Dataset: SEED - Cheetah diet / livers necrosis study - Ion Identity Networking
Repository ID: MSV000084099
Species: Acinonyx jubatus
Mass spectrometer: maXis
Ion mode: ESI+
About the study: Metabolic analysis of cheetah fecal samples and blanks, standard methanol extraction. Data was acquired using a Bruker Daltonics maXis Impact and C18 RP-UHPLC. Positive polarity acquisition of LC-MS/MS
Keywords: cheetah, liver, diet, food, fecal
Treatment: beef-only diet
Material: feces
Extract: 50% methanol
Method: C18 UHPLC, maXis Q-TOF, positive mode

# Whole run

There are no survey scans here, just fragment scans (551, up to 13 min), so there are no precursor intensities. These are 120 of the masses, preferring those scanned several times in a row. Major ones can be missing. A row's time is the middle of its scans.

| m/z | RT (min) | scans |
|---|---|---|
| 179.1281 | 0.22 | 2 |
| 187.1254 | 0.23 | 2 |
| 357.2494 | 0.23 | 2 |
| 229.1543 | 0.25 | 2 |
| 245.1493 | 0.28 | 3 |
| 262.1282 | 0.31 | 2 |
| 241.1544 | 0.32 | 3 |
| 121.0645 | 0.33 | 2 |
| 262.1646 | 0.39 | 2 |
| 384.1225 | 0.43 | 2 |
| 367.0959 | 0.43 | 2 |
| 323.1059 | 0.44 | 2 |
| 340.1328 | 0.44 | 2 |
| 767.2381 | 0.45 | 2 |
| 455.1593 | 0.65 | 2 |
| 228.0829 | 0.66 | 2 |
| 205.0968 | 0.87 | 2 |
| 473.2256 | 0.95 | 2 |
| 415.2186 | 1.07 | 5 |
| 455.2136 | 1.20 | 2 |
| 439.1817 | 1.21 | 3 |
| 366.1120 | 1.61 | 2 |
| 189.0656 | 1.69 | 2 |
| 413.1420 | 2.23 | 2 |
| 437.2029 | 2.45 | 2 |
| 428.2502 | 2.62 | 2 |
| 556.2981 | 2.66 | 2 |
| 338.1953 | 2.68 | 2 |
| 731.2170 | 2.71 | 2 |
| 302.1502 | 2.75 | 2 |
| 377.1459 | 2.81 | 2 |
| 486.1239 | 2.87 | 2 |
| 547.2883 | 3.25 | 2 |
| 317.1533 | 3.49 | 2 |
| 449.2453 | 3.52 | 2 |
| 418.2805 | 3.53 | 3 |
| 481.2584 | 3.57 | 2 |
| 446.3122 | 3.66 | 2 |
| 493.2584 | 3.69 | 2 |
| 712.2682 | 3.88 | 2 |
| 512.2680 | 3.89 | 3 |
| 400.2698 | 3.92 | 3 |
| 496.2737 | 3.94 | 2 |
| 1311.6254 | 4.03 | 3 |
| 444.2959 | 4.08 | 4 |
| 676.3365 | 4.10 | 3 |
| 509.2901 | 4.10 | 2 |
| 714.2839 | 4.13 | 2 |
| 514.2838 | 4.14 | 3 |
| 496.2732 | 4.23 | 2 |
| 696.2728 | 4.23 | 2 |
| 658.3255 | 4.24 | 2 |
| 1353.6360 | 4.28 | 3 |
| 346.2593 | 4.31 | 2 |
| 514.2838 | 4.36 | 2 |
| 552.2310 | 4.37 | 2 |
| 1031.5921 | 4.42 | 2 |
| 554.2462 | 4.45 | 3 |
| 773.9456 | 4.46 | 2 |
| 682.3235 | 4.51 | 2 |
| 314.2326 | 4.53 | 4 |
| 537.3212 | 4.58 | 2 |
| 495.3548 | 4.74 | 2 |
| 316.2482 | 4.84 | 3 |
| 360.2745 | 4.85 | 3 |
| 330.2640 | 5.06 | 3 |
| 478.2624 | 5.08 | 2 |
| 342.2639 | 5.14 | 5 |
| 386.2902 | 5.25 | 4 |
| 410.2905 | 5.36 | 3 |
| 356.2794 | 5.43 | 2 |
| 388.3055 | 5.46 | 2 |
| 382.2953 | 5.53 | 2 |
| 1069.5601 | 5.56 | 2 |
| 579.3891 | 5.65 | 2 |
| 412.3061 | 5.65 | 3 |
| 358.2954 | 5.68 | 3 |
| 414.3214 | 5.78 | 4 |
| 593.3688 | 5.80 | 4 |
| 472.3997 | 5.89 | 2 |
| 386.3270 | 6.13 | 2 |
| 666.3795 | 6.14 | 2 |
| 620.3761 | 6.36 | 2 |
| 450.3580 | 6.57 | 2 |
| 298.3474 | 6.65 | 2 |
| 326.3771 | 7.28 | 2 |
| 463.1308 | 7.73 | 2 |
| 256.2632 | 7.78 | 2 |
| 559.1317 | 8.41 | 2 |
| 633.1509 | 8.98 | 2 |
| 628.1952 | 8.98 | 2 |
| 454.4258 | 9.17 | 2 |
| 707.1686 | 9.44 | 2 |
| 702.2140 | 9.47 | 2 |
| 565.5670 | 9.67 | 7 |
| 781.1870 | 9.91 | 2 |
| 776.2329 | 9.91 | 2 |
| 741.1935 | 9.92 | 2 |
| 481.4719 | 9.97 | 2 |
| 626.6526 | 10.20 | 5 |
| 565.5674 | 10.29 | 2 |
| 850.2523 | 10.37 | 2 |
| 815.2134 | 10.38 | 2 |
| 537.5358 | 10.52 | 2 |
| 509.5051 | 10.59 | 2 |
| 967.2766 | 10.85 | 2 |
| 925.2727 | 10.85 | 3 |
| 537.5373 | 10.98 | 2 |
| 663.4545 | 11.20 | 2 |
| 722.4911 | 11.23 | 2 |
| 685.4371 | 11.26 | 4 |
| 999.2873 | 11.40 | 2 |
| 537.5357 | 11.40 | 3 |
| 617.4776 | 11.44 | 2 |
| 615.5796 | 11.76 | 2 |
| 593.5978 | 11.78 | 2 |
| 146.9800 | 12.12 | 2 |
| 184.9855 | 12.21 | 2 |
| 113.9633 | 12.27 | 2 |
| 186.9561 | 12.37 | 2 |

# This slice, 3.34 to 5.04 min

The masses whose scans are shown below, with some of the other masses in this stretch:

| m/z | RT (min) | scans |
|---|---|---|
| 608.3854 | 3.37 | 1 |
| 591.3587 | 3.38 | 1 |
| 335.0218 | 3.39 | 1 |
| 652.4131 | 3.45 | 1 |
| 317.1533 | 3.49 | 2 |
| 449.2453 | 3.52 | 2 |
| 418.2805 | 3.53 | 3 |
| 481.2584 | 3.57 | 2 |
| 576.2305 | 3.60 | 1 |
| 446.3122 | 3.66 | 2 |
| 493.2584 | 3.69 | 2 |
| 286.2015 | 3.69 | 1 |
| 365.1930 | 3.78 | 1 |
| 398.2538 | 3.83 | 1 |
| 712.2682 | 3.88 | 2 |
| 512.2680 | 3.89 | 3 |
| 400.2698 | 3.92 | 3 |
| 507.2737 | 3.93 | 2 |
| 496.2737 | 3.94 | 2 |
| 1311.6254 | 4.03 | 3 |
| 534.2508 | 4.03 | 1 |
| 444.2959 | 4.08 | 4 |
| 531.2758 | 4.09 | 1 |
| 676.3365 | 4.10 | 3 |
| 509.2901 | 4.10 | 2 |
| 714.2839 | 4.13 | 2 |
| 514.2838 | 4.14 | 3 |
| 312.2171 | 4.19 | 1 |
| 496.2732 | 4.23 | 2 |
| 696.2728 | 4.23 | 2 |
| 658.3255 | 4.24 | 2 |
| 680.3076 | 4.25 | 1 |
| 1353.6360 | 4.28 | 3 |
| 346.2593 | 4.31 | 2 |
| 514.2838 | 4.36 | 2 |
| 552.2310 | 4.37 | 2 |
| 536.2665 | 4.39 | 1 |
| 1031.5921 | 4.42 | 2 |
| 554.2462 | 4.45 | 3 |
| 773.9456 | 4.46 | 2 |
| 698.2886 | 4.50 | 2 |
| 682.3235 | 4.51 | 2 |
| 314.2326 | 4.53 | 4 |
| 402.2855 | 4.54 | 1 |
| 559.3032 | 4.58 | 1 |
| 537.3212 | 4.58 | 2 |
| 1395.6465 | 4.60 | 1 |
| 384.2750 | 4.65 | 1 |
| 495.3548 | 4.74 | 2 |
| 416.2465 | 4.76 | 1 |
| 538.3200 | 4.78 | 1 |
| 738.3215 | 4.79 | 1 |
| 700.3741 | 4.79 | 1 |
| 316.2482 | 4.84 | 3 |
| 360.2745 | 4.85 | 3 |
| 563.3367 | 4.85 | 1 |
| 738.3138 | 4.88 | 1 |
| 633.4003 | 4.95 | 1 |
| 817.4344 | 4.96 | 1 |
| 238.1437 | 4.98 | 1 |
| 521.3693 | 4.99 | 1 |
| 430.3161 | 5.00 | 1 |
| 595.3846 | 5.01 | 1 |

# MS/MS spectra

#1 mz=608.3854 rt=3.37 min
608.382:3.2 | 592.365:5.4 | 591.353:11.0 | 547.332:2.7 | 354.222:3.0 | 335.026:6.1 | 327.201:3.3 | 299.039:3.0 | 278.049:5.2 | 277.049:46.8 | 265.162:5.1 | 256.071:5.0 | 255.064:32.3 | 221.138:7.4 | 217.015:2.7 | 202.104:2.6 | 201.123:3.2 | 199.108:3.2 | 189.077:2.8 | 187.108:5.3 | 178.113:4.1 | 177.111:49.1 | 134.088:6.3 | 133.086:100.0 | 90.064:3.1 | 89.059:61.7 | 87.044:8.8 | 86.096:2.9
Best structure, with high confidence: HO-PEG13-OH, OCCOCCOCCOCCOCCOCCOCCOCCOCCOCCOCCOCCOCCO (C26H54O14, [M+NH4]+). Estimated probability 0.90. Class: Organooxygen compounds.
Possible structures for C26H54O14 [M+NH4]+ (probability):
HO-PEG13-OH, OCCOCCOCCOCCOCCOCCOCCOCCOCCOCCOCCOCCOCCO (0.90)
something else (0.10)
Fragment ions:
m/z 608.382 C26H58NO14+ (precursor)
m/z 255.064 C15H11O4+
m/z 221.138 C10H21O5+ from *CCOCCOCCOCCOCCO
m/z 177.111 C8H17O4+ from *CCOCCOCCOCCO
m/z 133.086 C6H13O3+ from *CCOCCOCCO
m/z 89.059 C4H9O2+ from *CCOCCO
m/z 87.044 C4H7O2+

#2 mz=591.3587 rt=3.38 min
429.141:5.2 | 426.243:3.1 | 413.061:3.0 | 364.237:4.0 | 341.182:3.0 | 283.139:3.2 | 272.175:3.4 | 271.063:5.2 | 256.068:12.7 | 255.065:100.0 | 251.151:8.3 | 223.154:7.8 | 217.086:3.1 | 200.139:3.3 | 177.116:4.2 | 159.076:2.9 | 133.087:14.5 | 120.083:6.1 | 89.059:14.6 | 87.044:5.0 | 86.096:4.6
Elutes with scan 1, and the two masses fit one molecule, C26H54O14, as [M+NH4]+ there and [M+H]+ here. The ion is then C26H55O14+.
Fragment ions:
m/z 255.065 C15H11O4+
m/z 223.154 C10H23O5+
m/z 89.059 C4H9O2+
m/z 87.044 C4H7O2+

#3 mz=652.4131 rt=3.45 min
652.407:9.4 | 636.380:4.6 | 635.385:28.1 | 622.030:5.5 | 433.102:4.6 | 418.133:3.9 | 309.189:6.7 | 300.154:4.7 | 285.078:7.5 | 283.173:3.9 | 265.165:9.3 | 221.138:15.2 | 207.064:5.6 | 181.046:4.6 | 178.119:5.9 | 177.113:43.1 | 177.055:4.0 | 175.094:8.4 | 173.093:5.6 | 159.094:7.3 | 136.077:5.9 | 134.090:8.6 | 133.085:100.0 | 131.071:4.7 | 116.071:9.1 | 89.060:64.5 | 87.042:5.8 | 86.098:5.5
Ion formula C28H62NO15+; adduct and structure open. Estimated probability 1.00. Class: Organooxygen compounds.
Fragment ions:
m/z 652.407 C28H62NO15+ (precursor)
m/z 636.380 C27H58NO15+ (loss of CH4)
m/z 635.385 C28H59O15+ (loss of NH3)
m/z 265.165 C12H25O6+
m/z 221.138 C10H21O5+
m/z 207.064 C11H11O4+
m/z 177.113 C8H17O4+
m/z 133.085 C6H13O3+
m/z 131.071 C6H11O3+
m/z 89.060 C4H9O2+

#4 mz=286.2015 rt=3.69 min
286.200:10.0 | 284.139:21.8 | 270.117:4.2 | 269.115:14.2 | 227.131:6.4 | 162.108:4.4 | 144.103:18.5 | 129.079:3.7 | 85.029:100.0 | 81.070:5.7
Ion formula C15H28NO4+; adduct and structure open. Estimated probability 0.98. Class: Fatty Acyls. A better scan would help confirm this.
Fragment ions:
m/z 286.200 C15H28NO4+ (precursor)
m/z 144.103 C7H14NO2+ (loss of C8H14O2)
m/z 85.029 C4H5O2+
m/z 81.070 C6H9+

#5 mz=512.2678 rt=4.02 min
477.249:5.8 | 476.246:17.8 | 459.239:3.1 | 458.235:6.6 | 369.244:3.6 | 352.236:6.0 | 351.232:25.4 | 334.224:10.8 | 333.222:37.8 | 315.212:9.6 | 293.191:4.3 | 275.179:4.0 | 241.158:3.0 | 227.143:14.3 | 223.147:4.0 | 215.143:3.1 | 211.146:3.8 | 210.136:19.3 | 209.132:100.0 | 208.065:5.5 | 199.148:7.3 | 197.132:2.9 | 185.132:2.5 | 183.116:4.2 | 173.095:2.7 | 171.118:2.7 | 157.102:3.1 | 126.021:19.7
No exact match. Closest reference: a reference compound, CC(CCC(=O)NCCS(=O)(=O)O)C1CCC2C3C(O)CC4CC(=O)CCC4(C)C3CC(O)C12C ([M+H]+ 514.2833), shifted by -2.0157 (-H2). Formula C26H41NO7S, [M+H]+. The formula is firmer than the structure.
Fragment ions:
m/z 476.246 C26H38NO5S+ (loss of 2 H2O)
m/z 458.235 C26H36NO4S+ (loss of 3 H2O)
m/z 351.232 C24H31O2+
m/z 333.222 C24H29O+
m/z 315.212 C24H27+
m/z 275.179 C21H23+
m/z 241.158 C17H21O+
m/z 227.143 C16H19O+
m/z 223.147 C17H19+
m/z 209.132 C16H17+
m/z 208.065 C7H14NO4S+
m/z 199.148 C15H19+
m/z 197.132 C15H17+
m/z 185.132 C14H17+
m/z 183.116 C14H15+
m/z 171.118 C13H15+
m/z 157.102 C12H13+
m/z 126.021 C2H8NO3S+

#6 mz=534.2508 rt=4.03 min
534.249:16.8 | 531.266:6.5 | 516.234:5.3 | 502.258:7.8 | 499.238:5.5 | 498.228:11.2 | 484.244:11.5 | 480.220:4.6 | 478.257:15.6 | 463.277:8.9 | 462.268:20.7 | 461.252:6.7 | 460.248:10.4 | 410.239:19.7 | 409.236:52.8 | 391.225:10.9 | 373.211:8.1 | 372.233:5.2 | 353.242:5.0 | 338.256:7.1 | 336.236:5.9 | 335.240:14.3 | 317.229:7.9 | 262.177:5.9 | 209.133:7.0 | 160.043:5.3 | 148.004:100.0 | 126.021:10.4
Ion C26H41NNaO7S+, likely [M+Na]+ of C26H41NO7S; structure open. Estimated probability 0.95. Class: Steroids and steroid derivatives.
Fragment ions:
m/z 534.249 C26H41NNaO7S+ (precursor)
m/z 478.257 C24H41NNaO5S+ (loss of C2O2)
m/z 460.248 C24H39NNaO4S+ (loss of C2H2O3)
m/z 372.233 C21H35NNaOS+ (loss of C5H6O6)
m/z 335.240 C21H35OS+ (loss of C5H6NNaO6)
m/z 317.229 C21H33S+
m/z 262.177 C14H25NNaO2+
m/z 209.133 C11H22NaS+
m/z 160.043 C6H10NO2S+
m/z 148.004 C2H7NNaO3S+

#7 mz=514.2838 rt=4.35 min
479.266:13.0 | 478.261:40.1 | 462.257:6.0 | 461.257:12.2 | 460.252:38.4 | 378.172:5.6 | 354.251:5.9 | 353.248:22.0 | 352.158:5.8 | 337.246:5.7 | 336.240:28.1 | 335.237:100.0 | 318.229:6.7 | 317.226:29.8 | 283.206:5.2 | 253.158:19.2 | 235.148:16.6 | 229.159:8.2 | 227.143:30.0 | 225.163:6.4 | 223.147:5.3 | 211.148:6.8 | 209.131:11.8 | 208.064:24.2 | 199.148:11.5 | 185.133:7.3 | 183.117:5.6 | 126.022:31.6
Tentatively 7-oxo-taurodeoxycholate, CC(CCC(=O)NCCS(=O)(=O)O)C1CCC2C3C(=O)CC4CC(O)CCC4(C)C3CC(O)C12C (C26H43NO7S, [M+H]+). Estimated probability 0.52. Class: Steroids and steroid derivatives.
Possible structures for C26H43NO7S [M+H]+ (probability):
7-oxo-taurodeoxycholate, CC(CCC(=O)NCCS(=O)(=O)O)C1CCC2C3C(=O)CC4CC(O)CCC4(C)C3CC(O)C12C (0.52)
something else (0.48)
Fragment ions:
m/z 478.261 C26H40NO5S+ (loss of 2 H2O)
m/z 460.252 C26H38NO4S+ (loss of 3 H2O)
m/z 353.248 C24H33O2+
m/z 352.158 C18H26NO4S+ (loss of C8H18O3)
m/z 335.237 C24H31O+
m/z 317.226 C24H29+
m/z 283.206 C20H27O+
m/z 253.158 C18H21O+
m/z 235.148 C18H19+
m/z 229.159 C16H21O+
m/z 227.143 C16H19O+
m/z 225.163 C17H21+
m/z 223.147 C17H19+
m/z 211.148 C16H19+
m/z 209.131 C16H17+
m/z 208.064 C7H14NO4S+
m/z 199.148 C15H19+
m/z 185.133 C14H17+
m/z 183.117 C14H15+
m/z 126.022 C2H8NO3S+

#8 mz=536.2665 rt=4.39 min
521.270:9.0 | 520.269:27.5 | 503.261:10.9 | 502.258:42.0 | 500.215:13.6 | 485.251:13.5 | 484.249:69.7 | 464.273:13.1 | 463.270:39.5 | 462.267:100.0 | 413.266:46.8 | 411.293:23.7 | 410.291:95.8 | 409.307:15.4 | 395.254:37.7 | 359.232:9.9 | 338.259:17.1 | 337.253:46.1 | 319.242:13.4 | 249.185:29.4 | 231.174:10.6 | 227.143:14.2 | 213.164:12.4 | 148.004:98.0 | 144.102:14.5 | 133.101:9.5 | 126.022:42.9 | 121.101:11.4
Elutes with scan 7, and together they fit one molecule, C26H43NO7S, as [M+H]+ there and [M+Na]+ here. Going by this scan only: Tentatively CC(CCC(=O)NCCS(=O)(=O)O)C1CCC2C3C(O)CC4CC(O)CCC4(C)C3CC(=O)C12C or a related isomer (C26H43NO7S, [M+Na]+). Estimated probability 0.56.
Fragment ions:
m/z 462.267 C26H40NO4S+
m/z 413.266 C24H38NaO4+ (loss of C2H5NO3S)
m/z 410.291 C23H40NO5+ (loss of C3H3NaO2S)
m/z 395.254 C24H36NaO3+ (loss of C2H7NO4S)
m/z 249.185 C16H25O2+
m/z 231.174 C16H23O+
m/z 213.164 C16H21+
m/z 144.102 C7H14NO2+
m/z 133.101 C10H13+
m/z 126.022 C2H8NO3S+
m/z 121.101 C9H13+

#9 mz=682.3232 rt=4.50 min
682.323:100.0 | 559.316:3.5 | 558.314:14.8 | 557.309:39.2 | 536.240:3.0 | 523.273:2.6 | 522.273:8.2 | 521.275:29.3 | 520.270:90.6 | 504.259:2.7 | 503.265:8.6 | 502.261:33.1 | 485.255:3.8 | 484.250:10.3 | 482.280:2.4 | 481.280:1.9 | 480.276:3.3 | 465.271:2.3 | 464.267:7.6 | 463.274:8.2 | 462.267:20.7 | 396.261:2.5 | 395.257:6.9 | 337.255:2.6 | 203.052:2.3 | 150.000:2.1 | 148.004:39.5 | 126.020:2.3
Ion C32H53NNaO11S+, likely [M+Na]+ of C32H53NO11S; structure open. Estimated probability 0.89. Class: Steroids and steroid derivatives.
Possible structures for C32H53NO11S [M+Na]+ (probability):
CC(CCC(=O)NCCS(=O)(=O)O)C1CCC2C3C(=O)CC4CC(OC5OC(CO)C(O)C(O)C5O)CCC4(C)C3CCC12C (in silico) (0.14)
CC(CCC(=O)NCCS(=O)(=O)O)C1CCC2C3C(OC4OC(CO)C(O)C(O)C4O)CC4CC(=O)CCC4(C)C3CCC12C (in silico) (0.04)
something else (0.82)
Fragment ions:
m/z 682.323 C32H53NNaO11S+ (precursor)
m/z 520.270 C26H43NNaO6S+ (loss of C6H10O5)
m/z 463.274 C23H43O7S+
m/z 148.004 C2H7NNaO3S+

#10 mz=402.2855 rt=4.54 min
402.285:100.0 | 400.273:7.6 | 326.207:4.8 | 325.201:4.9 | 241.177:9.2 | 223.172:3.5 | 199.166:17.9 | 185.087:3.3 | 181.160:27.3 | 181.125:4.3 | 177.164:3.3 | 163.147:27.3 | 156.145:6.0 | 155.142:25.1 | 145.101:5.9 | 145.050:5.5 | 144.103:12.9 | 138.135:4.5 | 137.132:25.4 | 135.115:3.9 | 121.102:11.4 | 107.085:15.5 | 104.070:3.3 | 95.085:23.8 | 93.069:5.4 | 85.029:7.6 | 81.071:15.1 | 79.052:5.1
Tentative composition C21H40NO6+. A better scan would help confirm this. Estimated probability 0.80.
Fragment ions:
m/z 402.285 C21H40NO6+ (precursor)
m/z 325.201 C18H29O5+
m/z 177.164 C13H21+
m/z 163.147 C12H19+
m/z 155.142 C10H19O+
m/z 145.101 C11H13+
m/z 145.050 C6H9O4+
m/z 144.103 C7H14NO2+
m/z 137.132 C10H17+
m/z 121.102 C9H13+
m/z 107.085 C8H11+
m/z 104.070 C4H10NO2+
m/z 95.085 C7H11+
m/z 85.029 C4H5O2+
m/z 81.071 C6H9+

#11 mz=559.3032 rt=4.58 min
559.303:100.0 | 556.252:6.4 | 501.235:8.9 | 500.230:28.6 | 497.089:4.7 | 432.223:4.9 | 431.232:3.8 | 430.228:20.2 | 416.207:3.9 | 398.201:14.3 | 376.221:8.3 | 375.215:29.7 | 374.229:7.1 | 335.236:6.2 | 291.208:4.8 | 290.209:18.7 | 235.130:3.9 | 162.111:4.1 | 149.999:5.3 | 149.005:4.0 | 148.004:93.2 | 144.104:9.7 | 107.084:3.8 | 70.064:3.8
Ion C25H48N2NaO8S+, likely [M+Na]+ of C25H48N2O8S; structure open. Estimated probability 0.93. Class: Fatty Acyls.
Possible structures for C25H48N2O8S [M+Na]+ (probability):
C[N+](C)(C)CC(CC(=O)[O-])OC(=O)CCCCCCCCCCCCCCC(=O)NCCS(=O)(=O)O (in silico) (0.22)
something else (0.78)
Fragment ions:
m/z 559.303 C25H48N2NaO8S+ (precursor)
m/z 500.230 C22H39NNaO8S+ (loss of C3H9N)
m/z 416.207 C18H35NNaO6S+ (loss of C7H13NO2)
m/z 290.209 C16H29NNaO2+
m/z 235.130 C12H20NaO3+
m/z 162.111 C7H16NO3+
m/z 148.004 C2H7NNaO3S+
m/z 70.064 C4H8N+

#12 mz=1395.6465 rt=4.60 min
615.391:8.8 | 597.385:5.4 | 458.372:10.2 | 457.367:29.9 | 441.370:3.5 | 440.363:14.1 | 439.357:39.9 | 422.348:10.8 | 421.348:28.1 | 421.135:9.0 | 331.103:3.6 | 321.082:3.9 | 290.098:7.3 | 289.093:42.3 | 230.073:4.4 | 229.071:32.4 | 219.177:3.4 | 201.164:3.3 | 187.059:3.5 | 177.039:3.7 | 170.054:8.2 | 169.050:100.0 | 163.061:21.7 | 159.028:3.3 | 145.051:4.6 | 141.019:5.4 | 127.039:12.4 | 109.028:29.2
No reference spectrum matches. Formula: undetermined. By mass alone: 141.019 C6H5O4+, 127.039 C6H7O3+, 109.028 C6H5O2+.

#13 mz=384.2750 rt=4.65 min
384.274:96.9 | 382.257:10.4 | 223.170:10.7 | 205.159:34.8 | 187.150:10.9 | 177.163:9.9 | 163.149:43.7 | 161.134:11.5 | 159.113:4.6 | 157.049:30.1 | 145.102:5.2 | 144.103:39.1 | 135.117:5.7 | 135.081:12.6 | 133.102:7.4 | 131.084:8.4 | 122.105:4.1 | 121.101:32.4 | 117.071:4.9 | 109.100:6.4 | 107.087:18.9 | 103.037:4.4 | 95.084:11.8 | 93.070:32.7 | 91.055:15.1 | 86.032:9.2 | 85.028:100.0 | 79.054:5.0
Ion formula C21H38NO5+; adduct and structure open. Estimated probability 0.94. Class: Fatty Acyls.
Fragment ions:
m/z 384.274 C21H38NO5+ (precursor)
m/z 223.170 C14H23O2+ (loss of C7H15NO3)
m/z 205.159 C14H21O+ (loss of C7H17NO4)
m/z 177.163 C13H21+
m/z 163.149 C12H19+
m/z 157.049 C7H9O4+
m/z 135.117 C10H15+
m/z 135.081 C9H11O+
m/z 131.084 C10H11+
m/z 121.101 C9H13+
m/z 117.071 C9H9+
m/z 109.100 C8H13+
m/z 93.070 C7H9+
m/z 85.028 C4H5O2+
m/z 79.054 C6H7+

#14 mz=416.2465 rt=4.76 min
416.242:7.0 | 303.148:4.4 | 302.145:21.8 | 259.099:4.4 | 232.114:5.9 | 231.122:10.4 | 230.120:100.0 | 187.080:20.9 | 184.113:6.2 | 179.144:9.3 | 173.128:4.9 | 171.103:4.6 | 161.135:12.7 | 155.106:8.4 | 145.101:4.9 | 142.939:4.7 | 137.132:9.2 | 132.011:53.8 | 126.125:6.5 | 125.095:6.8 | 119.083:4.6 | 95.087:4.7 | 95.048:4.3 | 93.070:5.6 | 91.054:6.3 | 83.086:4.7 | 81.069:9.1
Tentative composition C21H38NO5S+. A better scan would help confirm this. Estimated probability 0.71.
Fragment ions:
m/z 416.242 C21H38NO5S+ (precursor)
m/z 259.099 C12H19O4S+ (loss of C9H19NO)
m/z 230.120 C11H20NO2S+ (loss of C10H18O3)
m/z 179.144 C12H19O+
m/z 161.135 C9H21S+
m/z 155.106 C9H15O2+
m/z 145.101 C11H13+
m/z 137.132 C10H17+
m/z 125.095 C8H13O+
m/z 95.048 C6H7O+
m/z 93.070 C7H9+
m/z 91.054 C7H7+
m/z 83.086 C6H11+

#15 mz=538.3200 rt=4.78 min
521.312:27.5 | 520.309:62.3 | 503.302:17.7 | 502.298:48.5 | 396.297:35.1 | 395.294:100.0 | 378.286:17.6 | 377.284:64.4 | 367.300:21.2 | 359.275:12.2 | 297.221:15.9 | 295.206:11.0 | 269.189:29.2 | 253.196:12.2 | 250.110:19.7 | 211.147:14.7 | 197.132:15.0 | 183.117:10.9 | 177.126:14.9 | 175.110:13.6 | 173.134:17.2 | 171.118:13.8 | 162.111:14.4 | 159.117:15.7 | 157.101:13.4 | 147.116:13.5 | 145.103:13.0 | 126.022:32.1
Ion formula C29H48NO6S+; adduct and structure open. Estimated probability 0.91. Class: Steroids and steroid derivatives.
Fragment ions:
m/z 520.309 C29H46NO5S+ (loss of H2O)
m/z 502.298 C29H44NO4S+ (loss of 2 H2O)
m/z 395.294 C27H39O2+
m/z 377.284 C27H37O+
m/z 367.300 C26H39O+ (loss of C3H9NO5S)
m/z 297.221 C21H29O+
m/z 295.206 C21H27O+
m/z 269.189 C19H25O+
m/z 250.110 C10H20NO4S+
m/z 211.147 C16H19+
m/z 197.132 C15H17+
m/z 183.117 C14H15+
m/z 177.126 C12H17O+
m/z 159.117 C12H15+
m/z 157.101 C12H13+
m/z 147.116 C11H15+
m/z 126.022 C2H8NO3S+

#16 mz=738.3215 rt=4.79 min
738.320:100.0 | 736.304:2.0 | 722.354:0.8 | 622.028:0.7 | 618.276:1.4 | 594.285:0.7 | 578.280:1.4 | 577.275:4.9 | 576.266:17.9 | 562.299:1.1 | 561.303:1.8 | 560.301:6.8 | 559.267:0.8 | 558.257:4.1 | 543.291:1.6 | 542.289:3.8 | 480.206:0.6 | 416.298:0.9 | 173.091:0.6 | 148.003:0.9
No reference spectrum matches. Formula: undetermined. Neutral losses: C6H10O5 to 576.266, C6H12O6 to 558.257.

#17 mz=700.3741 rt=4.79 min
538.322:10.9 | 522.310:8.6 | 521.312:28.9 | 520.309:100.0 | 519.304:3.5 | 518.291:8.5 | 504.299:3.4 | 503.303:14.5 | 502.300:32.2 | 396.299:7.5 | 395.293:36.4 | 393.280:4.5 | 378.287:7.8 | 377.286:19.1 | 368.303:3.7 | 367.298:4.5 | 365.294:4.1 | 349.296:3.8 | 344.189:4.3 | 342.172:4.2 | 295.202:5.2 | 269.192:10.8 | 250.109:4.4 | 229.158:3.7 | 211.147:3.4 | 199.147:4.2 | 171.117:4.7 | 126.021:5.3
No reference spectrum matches. Candidate ion formulas, none certain: C42H49F3N3O3+, score 0.84. Top candidate: [M+H]+ of C42H48F3N3O3. If C42H49F3N3O3+: peaks explained: 295.202 C16H27N2O3+, 269.192 C13H27F2O3+, 199.147 C15H19+.

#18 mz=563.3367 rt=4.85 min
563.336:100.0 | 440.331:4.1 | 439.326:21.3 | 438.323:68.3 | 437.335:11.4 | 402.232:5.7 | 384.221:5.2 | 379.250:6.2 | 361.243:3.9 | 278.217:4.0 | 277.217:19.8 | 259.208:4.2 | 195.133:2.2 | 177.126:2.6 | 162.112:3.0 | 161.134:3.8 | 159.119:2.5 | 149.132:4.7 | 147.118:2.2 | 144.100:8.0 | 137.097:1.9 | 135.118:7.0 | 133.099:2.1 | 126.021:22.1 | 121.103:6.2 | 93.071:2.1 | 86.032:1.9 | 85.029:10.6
Tentative composition C27H51N2O8S+. Estimated probability 0.72.
Possible structures for C27H50N2O8S [M+H]+ (probability):
C[N+](C)(C)CC(CC(=O)[O-])OC(=O)CCCCCCCC=CCCCCCCCC(=O)NCCS(=O)(=O)O (in silico) (0.18)
something else (0.82)
Fragment ions:
m/z 563.336 C27H51N2O8S+ (precursor)
m/z 438.323 C22H48NO5S+ (loss of C5H3NO3)
m/z 402.232 C20H36NO5S+ (loss of C7H15NO3)
m/z 384.221 C20H34NO4S+ (loss of C7H17NO4)
m/z 379.250 C19H39O5S+ (loss of C8H12N2O3)
m/z 277.217 C18H29O2+
m/z 259.208 C15H31OS+
m/z 162.112 C7H16NO3+
m/z 149.132 C11H17+
m/z 135.118 C10H15+
m/z 85.029 C4H5O2+

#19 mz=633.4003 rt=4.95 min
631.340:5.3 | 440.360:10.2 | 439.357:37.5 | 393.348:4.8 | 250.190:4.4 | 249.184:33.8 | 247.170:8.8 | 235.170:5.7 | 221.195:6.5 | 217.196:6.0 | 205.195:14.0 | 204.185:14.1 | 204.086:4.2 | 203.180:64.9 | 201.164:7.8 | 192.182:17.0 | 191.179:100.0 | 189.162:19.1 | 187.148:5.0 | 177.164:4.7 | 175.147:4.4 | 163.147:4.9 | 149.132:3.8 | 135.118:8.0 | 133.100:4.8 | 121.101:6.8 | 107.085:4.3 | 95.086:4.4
[M+H]+ of C36H56O9; probably Calenduloside E, CC1(C)CCC2(C(=O)O)CCC3(C)C(=CCC4C5(C)CCC(OC6OC(C(=O)O)C(O)C(O)C6O)C(C)(C)C5CCC43C)C2C1 or a near isomer. Estimated probability 0.79. Class: Prenol lipids.
Fragment ions:
m/z 439.357 C30H47O2+ (loss of C6H10O7)
m/z 249.184 C16H25O2+
m/z 205.195 C15H25+
m/z 203.180 C15H23+
m/z 201.164 C15H21+
m/z 191.179 C14H23+
m/z 187.148 C14H19+
m/z 177.164 C13H21+
m/z 163.147 C12H19+
m/z 121.101 C9H13+
m/z 107.085 C8H11+
m/z 95.086 C7H11+

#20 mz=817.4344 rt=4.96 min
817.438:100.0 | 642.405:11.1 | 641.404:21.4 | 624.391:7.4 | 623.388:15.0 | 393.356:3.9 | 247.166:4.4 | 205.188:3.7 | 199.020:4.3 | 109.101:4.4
[M+Na]+ of C42H66O14; probably Wedelin, CC1(C)CCC2(C(=O)OC3OC(CO)C(O)C(O)C3O)CCC3(C)C(=CCC4C5(C)CCC(OC6OC(C(=O)O)C(O)C(O)C6O)C(C)(C)C5CCC43C)C2C1 or a near isomer. Estimated probability 0.83. Class: Prenol lipids.
Possible structures for C42H66O14 [M+Na]+ (probability):
Wedelin, CC1(C)CCC2(C(=O)OC3OC(CO)C(O)C(O)C3O)CCC3(C)C(=CCC4C5(C)CCC(OC6OC(C(=O)O)C(O)C(O)C6O)C(C)(C)C5CCC43C)C2C1 (0.20)
CC1CCC2(C(=O)OC3OC(CO)C(O)C(O)C3O)CCC3(C)C(=CCC4C5(C)CCC(OC6OC(C(=O)O)C(O)C(O)C6O)C(C)(C)C5CCC43C)C2C1C (0.07)
CC1(C(=O)OC2OC(CO)C(O)C(O)C2O)CCC2(C)CCC3(C)C(=CCC4C5(C)CCC(OC6OC(C(=O)O)C(O)C(O)C6O)C(C)(C)C5CCC43C)C2C1 (0.03)
something else (0.70)
Fragment ions:
m/z 817.438 C42H66NaO14+ (precursor)
m/z 623.388 C36H56NaO7+ (loss of C6H10O7)
m/z 247.166 C14H24NaO2+
m/z 199.020 C6H8NaO6+
m/z 109.101 C8H13+

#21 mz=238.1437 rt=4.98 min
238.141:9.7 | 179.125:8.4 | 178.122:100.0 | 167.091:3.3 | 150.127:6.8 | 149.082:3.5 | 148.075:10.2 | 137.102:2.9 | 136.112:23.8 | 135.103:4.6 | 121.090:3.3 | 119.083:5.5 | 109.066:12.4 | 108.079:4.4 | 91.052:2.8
Ion C13H20NO3+, likely [M+H]+ of C13H19NO3; structure open. Estimated probability 0.85.
Fragment ions:
m/z 238.141 C13H20NO3+ (precursor)
m/z 178.122 C11H16NO+ (loss of C2H4O2)
m/z 150.127 C10H16N+ (loss of C3H4O3)
m/z 148.075 C9H10NO+ (loss of C4H10O2)
m/z 136.112 C9H14N+ (loss of C4H6O3)

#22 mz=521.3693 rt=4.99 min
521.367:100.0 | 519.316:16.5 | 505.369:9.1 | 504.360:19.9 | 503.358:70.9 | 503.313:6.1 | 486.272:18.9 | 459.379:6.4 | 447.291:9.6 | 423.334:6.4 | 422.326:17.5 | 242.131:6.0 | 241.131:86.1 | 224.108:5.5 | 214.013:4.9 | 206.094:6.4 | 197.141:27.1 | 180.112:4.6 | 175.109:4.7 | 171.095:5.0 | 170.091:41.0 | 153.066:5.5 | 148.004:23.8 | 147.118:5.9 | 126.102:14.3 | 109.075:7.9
Ion C28H49N4O5+, likely [M+H]+ of C28H48N4O5; structure open. Estimated probability 0.89.
Possible structures for C28H48N4O5 [M+H]+ (probability):
CCCCCCC(O)CC=CCCCCCCCC(=O)NCCC(=O)NC(Cc1cncn1C)C(=O)O (in silico) (0.17)
something else (0.83)
Fragment ions:
m/z 521.367 C28H49N4O5+ (precursor)
m/z 503.358 C28H47N4O4+ (loss of H2O)
m/z 422.326 C25H44NO4+ (loss of C3H5N3O)
m/z 241.131 C12H19NO4+•
m/z 224.108 C15H14NO+
m/z 153.066 C7H9N2O2+
m/z 126.102 C6H12N3+

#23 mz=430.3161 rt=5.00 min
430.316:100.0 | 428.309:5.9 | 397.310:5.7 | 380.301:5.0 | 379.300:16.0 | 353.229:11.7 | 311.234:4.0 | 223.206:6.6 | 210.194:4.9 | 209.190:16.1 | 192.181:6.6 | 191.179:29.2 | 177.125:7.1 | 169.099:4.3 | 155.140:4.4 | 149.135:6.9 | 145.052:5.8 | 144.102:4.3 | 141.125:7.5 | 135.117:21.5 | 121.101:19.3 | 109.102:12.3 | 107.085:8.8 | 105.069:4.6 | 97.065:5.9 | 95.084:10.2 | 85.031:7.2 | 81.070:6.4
Ion formula C23H44NO6+; adduct and structure open. Estimated probability 0.95.
Fragment ions:
m/z 223.206 C15H27O+
m/z 209.190 C14H25O+
m/z 191.179 C14H23+
m/z 145.052 C9H7NO+•
m/z 144.102 C7H14NO2+
m/z 135.117 C10H15+
m/z 121.101 C9H13+
m/z 109.102 C8H13+
m/z 107.085 C8H11+
m/z 105.069 C8H9+
m/z 97.065 C6H9O+
m/z 81.070 C6H9+

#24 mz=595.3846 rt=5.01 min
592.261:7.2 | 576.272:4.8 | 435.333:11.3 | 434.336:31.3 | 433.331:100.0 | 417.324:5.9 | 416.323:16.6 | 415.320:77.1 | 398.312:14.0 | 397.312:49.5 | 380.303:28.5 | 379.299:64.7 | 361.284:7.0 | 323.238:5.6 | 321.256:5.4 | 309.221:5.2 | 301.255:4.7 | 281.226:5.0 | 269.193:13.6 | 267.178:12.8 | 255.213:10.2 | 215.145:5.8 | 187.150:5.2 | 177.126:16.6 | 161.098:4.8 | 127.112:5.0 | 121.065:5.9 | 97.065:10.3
Ion C33H55O9+, likely [M+H]+ of C33H54O9; structure open.

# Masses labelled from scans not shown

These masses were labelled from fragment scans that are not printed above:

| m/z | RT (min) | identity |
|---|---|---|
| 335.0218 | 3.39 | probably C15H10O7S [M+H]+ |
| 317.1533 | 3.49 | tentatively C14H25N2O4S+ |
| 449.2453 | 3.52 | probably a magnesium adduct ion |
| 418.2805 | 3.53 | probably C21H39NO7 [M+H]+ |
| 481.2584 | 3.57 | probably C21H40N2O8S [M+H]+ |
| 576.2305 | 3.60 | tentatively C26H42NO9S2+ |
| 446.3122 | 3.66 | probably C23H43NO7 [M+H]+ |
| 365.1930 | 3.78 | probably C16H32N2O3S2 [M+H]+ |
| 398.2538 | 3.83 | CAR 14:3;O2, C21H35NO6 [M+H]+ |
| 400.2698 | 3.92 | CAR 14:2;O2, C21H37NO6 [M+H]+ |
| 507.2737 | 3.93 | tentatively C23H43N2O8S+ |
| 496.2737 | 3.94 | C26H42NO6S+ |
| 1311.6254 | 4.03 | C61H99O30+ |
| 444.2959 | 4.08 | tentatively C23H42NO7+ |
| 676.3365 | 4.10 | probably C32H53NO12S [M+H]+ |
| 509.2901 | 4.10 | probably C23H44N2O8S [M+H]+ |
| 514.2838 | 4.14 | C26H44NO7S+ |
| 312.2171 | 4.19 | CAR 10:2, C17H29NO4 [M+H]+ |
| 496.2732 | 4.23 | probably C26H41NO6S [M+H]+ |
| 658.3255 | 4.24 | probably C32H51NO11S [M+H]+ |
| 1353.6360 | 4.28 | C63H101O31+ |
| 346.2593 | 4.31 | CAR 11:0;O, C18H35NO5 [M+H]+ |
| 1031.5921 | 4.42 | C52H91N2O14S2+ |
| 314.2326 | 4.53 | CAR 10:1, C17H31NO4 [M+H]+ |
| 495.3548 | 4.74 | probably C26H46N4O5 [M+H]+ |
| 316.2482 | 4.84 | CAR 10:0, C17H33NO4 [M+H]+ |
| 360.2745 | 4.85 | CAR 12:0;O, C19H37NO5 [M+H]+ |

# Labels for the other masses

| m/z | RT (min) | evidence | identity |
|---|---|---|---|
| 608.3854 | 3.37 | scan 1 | HO-PEG13-OH, C26H54O14 [M+NH4]+, usually a lab contaminant |
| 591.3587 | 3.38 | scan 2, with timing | probably [M+H]+ of the molecule that gives 608.3854 (HO-PEG13-OH), usually a lab contaminant |
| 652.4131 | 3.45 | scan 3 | C28H62NO15+ |
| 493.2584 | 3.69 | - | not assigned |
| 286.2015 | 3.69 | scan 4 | probably C15H28NO4+ |
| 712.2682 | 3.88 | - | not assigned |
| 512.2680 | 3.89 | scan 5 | probably C26H41NO7S [M+H]+ |
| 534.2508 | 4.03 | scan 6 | probably C26H41NO7S [M+Na]+ |
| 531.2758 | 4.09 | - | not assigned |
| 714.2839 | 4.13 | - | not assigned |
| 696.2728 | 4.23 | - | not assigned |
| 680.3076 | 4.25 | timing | probably [M+Na]+ of the molecule that gives 658.3255 (C32H51NO11S) |
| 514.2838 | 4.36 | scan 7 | tentatively 7-oxo-taurodeoxycholate, C26H43NO7S [M+H]+ |
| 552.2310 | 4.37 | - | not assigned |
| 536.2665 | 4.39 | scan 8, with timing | tentatively CC(CCC(=O)NCCS(=O)(=O)O)C1CCC2C3C(O)CC4CC(O)CCC4(C)C3CC(=O)C12C or an isomer, C26H43NO7S [M+Na]+, though it may just be [M+Na]+ of the molecule that gives 514.2838 (tentatively 7-oxo-taurodeoxycholate) |
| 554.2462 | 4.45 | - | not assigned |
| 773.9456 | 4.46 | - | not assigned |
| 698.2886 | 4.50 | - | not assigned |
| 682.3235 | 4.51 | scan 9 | probably C32H53NO11S [M+Na]+ |
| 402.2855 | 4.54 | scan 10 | tentatively C21H40NO6+ |
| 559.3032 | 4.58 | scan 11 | probably C25H48N2O8S [M+Na]+ |
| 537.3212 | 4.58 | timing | probably [M+H]+ of the molecule that gives 559.3032 (C25H48N2O8S) |
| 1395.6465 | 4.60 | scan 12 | not assigned |
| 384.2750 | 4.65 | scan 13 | C21H38NO5+ |
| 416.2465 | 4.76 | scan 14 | tentatively C21H38NO5S+ |
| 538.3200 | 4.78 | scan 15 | C29H48NO6S+ |
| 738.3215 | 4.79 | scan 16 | not assigned |
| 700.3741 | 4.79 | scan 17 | not assigned |
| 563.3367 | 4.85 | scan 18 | tentatively C27H51N2O8S+ |
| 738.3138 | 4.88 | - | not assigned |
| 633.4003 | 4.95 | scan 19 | likely Calenduloside E or an isomer, C36H56O9 [M+H]+ |
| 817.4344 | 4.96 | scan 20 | likely Wedelin or an isomer, C42H66O14 [M+Na]+ |
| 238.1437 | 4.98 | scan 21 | probably C13H19NO3 [M+H]+ |
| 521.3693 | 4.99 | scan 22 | probably C28H48N4O5 [M+H]+ |
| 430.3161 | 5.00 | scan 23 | C23H44NO6+ |
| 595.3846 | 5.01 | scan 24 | probably C33H54O9 [M+H]+ |

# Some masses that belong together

- At 3.37 min, 2 masses probably come from one molecule, HO-PEG13-OH (C26H54O14), usually a lab contaminant: 608.3854 [M+NH4]+ and 591.3587 [M+H]+.
- At 4.24 min, 2 masses probably come from one molecule, C32H51NO11S: 658.3255 [M+H]+ and 680.3076 [M+Na]+.
- At 4.58 min, 2 masses probably come from one molecule, C25H48N2O8S: 559.3032 [M+Na]+ and 537.3212 [M+H]+.